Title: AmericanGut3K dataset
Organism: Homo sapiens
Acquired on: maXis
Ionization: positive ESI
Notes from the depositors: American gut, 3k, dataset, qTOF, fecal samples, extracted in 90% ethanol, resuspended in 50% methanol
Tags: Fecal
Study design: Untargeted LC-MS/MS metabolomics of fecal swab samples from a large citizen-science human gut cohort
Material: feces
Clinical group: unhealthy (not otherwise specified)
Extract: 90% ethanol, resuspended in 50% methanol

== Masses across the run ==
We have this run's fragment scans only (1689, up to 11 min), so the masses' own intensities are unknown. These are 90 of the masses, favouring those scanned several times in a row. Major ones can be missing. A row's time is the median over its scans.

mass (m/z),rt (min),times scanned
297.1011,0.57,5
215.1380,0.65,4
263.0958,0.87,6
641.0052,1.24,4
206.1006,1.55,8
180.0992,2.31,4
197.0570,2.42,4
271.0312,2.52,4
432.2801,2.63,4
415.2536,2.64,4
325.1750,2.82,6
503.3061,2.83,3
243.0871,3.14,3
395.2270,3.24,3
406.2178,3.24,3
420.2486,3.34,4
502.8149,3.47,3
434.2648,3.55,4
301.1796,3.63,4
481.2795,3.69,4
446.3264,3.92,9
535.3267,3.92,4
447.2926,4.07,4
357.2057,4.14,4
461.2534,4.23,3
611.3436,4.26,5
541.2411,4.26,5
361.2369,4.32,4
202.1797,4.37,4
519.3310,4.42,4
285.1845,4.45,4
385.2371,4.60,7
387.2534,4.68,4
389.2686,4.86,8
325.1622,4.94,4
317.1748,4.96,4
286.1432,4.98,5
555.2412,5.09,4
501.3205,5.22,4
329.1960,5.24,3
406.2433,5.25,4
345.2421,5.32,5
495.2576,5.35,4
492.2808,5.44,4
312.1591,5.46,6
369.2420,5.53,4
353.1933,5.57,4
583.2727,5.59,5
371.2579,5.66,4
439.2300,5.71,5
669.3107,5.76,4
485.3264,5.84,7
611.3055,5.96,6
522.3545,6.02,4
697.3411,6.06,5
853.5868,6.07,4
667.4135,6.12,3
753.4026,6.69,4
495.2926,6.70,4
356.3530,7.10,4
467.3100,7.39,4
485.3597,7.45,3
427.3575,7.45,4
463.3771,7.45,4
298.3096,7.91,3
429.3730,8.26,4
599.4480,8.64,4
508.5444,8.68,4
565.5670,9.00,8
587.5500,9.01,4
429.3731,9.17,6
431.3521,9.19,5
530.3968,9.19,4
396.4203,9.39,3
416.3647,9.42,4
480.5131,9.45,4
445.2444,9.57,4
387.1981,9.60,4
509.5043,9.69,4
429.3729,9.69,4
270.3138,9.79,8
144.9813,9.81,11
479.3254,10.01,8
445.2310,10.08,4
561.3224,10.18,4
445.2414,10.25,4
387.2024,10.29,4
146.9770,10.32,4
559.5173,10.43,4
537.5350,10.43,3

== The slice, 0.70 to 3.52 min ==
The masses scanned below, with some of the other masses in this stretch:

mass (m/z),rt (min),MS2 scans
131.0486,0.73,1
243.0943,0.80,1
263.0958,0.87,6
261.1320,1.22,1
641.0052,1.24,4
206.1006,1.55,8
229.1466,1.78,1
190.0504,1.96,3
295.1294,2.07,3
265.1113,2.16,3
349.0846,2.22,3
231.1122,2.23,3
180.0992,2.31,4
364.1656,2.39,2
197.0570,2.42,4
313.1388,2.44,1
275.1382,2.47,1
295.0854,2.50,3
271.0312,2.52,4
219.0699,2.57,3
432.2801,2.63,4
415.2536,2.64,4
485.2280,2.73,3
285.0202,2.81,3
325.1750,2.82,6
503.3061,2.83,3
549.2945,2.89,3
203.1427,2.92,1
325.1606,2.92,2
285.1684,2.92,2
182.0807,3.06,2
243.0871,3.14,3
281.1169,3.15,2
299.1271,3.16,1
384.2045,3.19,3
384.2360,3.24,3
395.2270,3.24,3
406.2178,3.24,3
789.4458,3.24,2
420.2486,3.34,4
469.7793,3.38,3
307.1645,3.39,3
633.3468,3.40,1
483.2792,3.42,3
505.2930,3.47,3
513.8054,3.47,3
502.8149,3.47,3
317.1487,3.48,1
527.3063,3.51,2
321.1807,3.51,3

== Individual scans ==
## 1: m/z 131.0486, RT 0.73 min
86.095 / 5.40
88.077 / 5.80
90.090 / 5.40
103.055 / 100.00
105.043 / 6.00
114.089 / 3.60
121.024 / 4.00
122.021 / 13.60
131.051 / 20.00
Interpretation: Ion C9H7O+, likely [M+H]+ of C9H6O; structure open. A better scan would help confirm this.
Possible structures (probability): 13% Cinnamic acid, O=C(O)C=Cc1ccccc1 as [M+H-H2O]+; 4% 2H-cyclopropa[g][1]benzofuran, C1=c2ccc3c(c21)OCC=3 as [M+H]+; 83% not listed
Peak assignments: 103.055 C8H7+ loss of CO

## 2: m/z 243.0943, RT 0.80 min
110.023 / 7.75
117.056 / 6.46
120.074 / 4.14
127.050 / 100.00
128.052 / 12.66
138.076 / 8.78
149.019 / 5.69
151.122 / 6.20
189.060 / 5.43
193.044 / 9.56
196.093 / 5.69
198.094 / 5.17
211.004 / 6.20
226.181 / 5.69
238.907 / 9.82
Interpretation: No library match. No confident formula.

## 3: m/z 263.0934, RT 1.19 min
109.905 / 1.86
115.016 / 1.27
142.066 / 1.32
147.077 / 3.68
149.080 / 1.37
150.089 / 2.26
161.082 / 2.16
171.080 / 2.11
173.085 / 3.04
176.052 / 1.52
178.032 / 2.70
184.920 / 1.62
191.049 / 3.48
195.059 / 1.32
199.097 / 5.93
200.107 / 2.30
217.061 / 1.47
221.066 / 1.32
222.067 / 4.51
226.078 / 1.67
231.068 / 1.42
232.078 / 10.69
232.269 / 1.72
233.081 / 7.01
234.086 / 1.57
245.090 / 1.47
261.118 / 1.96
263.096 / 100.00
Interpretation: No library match. No confident formula.

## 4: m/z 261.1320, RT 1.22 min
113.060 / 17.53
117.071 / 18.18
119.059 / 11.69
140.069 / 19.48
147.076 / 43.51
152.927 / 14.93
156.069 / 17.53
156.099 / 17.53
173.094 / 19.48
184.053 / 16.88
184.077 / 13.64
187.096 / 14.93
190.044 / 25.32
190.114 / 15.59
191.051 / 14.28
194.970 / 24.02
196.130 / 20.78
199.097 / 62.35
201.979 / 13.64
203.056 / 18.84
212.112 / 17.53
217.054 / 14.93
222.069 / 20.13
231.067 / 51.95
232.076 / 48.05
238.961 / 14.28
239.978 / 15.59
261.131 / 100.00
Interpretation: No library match. No confident formula. Small ions: 119.059 C7H7N2+, 113.060 C6H9O2+.

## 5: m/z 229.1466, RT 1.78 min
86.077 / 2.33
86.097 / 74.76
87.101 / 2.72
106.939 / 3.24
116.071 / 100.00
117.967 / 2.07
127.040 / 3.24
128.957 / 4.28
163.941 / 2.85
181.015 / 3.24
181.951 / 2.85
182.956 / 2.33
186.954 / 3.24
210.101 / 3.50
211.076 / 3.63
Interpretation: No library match. No confident formula. Small ions: 86.097 C5H12N+. Commonly read as 86.097 (leucine or isoleucine immonium), though other structures fit.

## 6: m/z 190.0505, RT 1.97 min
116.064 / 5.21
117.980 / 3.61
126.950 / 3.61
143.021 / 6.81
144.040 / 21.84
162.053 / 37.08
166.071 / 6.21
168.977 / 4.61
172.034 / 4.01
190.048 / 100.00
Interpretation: Best ion formula, uncertain: C10H8NO3+.

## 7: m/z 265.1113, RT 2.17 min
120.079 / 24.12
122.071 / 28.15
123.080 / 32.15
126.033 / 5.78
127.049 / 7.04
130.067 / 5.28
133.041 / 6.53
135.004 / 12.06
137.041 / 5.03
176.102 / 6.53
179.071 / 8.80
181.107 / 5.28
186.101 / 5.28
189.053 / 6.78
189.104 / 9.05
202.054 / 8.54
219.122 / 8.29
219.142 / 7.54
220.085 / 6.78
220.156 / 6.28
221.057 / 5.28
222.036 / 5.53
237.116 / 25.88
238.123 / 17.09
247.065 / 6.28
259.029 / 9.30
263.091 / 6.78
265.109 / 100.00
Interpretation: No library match. No confident formula. Mass differences fit CO to 237.116. Small ions: 123.080 C8H11O+.

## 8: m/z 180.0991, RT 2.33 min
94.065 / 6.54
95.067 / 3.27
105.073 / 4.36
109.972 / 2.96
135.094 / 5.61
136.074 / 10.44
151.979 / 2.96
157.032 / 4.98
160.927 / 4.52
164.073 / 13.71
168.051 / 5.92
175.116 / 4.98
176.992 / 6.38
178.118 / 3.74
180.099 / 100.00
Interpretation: Best ion formula, uncertain: C8H15NNaO2+. A better scan would help confirm this.

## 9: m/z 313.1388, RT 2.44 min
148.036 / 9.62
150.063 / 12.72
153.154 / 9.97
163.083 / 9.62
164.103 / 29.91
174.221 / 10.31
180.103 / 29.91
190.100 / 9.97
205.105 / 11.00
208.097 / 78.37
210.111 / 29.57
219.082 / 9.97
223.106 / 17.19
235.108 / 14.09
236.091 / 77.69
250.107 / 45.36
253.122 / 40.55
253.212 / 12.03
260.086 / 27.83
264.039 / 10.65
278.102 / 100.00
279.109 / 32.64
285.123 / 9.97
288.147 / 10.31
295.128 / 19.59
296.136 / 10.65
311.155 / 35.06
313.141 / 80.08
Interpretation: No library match. Candidate ion formulas, none certain: C14H21N2O6+, score 0.83. The first would be C14H20N2O6 as [M+H]+. Assuming C14H21N2O6+: fragment formulas: 295.128 C14H19N2O5+, 278.102 C14H16NO5+, 250.107 C13H16NO4+, 236.091 C12H14NO4+, 235.108 C12H15N2O3+, 223.106 C11H15N2O3+, 210.111 C11H16NO3+, 208.097 C11H14NO3+, 180.103 C10H14NO2+. Mass differences fit H2O to 295.128, H2O + NH3 to 278.102.

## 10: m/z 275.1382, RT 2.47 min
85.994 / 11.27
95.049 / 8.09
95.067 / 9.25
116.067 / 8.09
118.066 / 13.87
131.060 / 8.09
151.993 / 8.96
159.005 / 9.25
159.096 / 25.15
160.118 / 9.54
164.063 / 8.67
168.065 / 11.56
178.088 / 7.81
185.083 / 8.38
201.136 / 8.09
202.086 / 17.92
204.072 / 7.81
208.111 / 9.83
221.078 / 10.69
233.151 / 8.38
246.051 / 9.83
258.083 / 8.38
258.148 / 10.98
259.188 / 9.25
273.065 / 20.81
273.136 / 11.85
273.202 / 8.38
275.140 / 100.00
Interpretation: Best ion formula, uncertain: C15H19N2O3+. A better scan would help confirm this.

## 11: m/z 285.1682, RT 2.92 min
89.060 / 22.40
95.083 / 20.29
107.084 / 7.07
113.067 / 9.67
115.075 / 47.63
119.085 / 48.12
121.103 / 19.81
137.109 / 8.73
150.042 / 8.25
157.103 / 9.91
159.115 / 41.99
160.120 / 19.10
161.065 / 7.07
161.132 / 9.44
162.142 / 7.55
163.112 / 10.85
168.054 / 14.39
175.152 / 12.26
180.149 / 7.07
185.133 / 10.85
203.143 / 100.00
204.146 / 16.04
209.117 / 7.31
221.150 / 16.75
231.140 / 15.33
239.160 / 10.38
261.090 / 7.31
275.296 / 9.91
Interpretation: Best ion formula, uncertain: C15H25O5+.
Peak assignments: 89.060 C4H9O2+; 115.075 C6H11O2+; 119.085 C9H11+; 161.132 C12H17+; 163.112 C11H15O+; 185.133 C14H17+; 203.143 C14H19O+; 209.117 C12H17O3+ loss of C3H8O2

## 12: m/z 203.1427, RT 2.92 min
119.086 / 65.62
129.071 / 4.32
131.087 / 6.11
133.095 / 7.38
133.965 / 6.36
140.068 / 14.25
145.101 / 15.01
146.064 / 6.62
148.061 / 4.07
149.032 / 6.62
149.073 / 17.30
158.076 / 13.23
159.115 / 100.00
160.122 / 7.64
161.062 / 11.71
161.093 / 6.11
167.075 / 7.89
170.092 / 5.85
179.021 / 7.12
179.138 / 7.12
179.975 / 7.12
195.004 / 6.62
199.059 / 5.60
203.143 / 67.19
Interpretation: Ion formula C14H19O+; adduct and structure open. A better scan would help confirm this.

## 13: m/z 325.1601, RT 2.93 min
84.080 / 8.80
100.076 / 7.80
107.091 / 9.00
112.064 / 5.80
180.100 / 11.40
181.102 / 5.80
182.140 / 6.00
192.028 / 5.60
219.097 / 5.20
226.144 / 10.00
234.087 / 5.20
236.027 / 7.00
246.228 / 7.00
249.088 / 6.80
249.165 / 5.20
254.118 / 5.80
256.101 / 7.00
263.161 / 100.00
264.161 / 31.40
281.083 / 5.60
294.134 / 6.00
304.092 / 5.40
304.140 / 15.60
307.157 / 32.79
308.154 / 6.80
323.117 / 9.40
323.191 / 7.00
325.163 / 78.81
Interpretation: Best ion formula, uncertain: C15H26NaO6+. A better scan would help confirm this.
Peak assignments: 263.161 C14H24NaO3+ loss of CH2O3; 325.163 C15H26NaO6+ (precursor)

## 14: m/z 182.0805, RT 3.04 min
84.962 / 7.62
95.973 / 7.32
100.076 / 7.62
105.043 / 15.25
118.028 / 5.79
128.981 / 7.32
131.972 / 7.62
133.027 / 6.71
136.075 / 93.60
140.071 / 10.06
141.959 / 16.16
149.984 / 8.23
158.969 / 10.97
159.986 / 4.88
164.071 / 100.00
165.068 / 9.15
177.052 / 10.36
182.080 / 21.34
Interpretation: Ion C9H12NO3+, likely [M+H]+ of C9H11NO3; structure open. A better scan would help confirm this.
Peak assignments: 100.076 C5H10NO+ loss of C4H2O2; 118.028 C7H4NO+; 136.075 C8H10NO+ loss of CH2O2; 164.071 C9H10NO2+ loss of H2O; 182.080 C9H12NO3+ (precursor)

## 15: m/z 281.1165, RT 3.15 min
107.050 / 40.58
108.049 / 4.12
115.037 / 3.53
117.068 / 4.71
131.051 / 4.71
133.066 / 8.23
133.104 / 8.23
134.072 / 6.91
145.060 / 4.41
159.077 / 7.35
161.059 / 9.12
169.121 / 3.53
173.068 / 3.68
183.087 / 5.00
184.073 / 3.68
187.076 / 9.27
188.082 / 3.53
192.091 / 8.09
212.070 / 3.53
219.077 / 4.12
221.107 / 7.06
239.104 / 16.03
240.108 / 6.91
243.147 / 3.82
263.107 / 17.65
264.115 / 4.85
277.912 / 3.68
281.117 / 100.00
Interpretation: Ion formula C18H17O3+; adduct and structure open. A better scan would help confirm this.

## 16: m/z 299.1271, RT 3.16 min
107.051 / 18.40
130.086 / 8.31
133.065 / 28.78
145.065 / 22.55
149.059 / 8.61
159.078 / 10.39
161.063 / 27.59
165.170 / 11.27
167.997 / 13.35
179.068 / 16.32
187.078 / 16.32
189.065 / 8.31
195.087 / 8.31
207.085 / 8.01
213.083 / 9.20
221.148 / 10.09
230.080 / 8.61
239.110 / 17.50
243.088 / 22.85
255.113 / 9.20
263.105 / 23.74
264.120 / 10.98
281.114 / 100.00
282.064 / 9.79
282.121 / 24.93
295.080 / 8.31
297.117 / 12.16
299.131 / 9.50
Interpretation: Ion formula C18H19O4+; adduct and structure open. Some main peaks are unassigned, so the spectrum may be mixed.

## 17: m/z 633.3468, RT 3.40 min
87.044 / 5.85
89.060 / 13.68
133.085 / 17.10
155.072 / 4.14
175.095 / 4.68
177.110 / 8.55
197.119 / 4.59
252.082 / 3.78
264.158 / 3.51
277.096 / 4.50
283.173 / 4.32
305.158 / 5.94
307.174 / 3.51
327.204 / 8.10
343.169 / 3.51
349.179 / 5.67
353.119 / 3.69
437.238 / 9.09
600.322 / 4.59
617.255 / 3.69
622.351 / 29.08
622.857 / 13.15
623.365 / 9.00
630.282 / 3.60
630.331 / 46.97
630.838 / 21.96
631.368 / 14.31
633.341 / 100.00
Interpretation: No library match. No confident formula. Small ions: 89.060 C4H9O2+, 87.044 C4H7O2+. Commonly read as 89.060 (polyethylene glycol unit), though other structures fit.

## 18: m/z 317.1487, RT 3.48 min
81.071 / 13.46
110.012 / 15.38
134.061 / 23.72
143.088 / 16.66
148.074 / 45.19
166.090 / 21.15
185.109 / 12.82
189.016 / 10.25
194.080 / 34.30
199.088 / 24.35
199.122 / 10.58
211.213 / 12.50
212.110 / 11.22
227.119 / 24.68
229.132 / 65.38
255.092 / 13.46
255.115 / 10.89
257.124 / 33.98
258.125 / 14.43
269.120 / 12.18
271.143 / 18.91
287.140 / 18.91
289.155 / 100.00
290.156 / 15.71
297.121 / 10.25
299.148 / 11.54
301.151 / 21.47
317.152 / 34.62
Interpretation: Ion formula C17H21N2O4+; adduct and structure open. A better scan would help confirm this.

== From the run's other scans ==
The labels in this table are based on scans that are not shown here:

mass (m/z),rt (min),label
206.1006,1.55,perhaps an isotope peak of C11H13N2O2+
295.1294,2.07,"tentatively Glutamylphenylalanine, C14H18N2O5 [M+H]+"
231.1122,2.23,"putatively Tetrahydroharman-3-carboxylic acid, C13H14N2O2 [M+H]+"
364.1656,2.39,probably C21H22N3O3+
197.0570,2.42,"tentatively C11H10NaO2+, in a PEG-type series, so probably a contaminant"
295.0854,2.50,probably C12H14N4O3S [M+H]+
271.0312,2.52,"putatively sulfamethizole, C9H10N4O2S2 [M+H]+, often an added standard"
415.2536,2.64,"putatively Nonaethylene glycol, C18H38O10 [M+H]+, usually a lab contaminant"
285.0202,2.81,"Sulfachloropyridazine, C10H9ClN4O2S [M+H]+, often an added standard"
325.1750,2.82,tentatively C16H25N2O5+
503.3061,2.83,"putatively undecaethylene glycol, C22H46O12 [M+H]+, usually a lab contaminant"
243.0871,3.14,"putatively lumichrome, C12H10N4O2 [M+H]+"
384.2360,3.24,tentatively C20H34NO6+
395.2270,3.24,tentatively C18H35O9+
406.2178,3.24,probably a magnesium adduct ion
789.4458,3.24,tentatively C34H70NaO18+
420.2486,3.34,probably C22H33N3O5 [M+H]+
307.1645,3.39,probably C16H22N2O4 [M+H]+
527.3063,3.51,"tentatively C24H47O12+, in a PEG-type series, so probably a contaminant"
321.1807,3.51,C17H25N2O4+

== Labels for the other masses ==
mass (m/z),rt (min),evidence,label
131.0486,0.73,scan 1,probably C9H6O [M+H]+
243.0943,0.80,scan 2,unassigned
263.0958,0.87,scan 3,unassigned
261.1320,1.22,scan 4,unassigned
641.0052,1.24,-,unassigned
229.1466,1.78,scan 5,unassigned
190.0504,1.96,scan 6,tentatively C10H8NO3+
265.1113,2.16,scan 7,unassigned
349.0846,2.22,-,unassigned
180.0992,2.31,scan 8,tentatively C8H15NNaO2+
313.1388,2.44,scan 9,unassigned
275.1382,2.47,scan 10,tentatively C15H19N2O3+
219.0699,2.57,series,"probably a PEG-type polymer or detergent, one of a series 44.026 Da apart in neutral mass"
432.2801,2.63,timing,"probably [M+NH4]+ of the molecule that gives 415.2536 (putatively Nonaethylene glycol), usually a lab contaminant"
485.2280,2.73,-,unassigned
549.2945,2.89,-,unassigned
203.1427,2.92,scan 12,probably C14H19O+
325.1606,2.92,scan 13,tentatively C15H26NaO6+
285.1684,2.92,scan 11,tentatively C15H25O5+
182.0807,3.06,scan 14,probably C9H11NO3 [M+H]+
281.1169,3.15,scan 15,probably C18H17O3+
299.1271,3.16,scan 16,probably C18H19O4+ (the spectrum may be mixed)
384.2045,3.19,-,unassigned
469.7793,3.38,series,"probably a PEG-type polymer or detergent, one of a series 44.026 Da apart in neutral mass"
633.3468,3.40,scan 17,unassigned
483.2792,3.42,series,"probably a PEG-type polymer or detergent, one of a series 44.026 Da apart in neutral mass"
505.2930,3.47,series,"probably a PEG-type polymer or detergent, one of a series 44.026 Da apart in neutral mass"
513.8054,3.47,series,"probably a PEG-type polymer or detergent, one of a series 44.026 Da apart in neutral mass"
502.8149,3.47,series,"probably a PEG-type polymer or detergent, one of a series 44.026 Da apart in neutral mass"
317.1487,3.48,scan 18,probably C17H21N2O4+

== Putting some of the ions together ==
- At 2.64 min, 2 masses probably come from one molecule, putatively Nonaethylene glycol (C18H38O10), usually a lab contaminant: 415.2536 [M+H]+ and 432.2801 [M+NH4]+.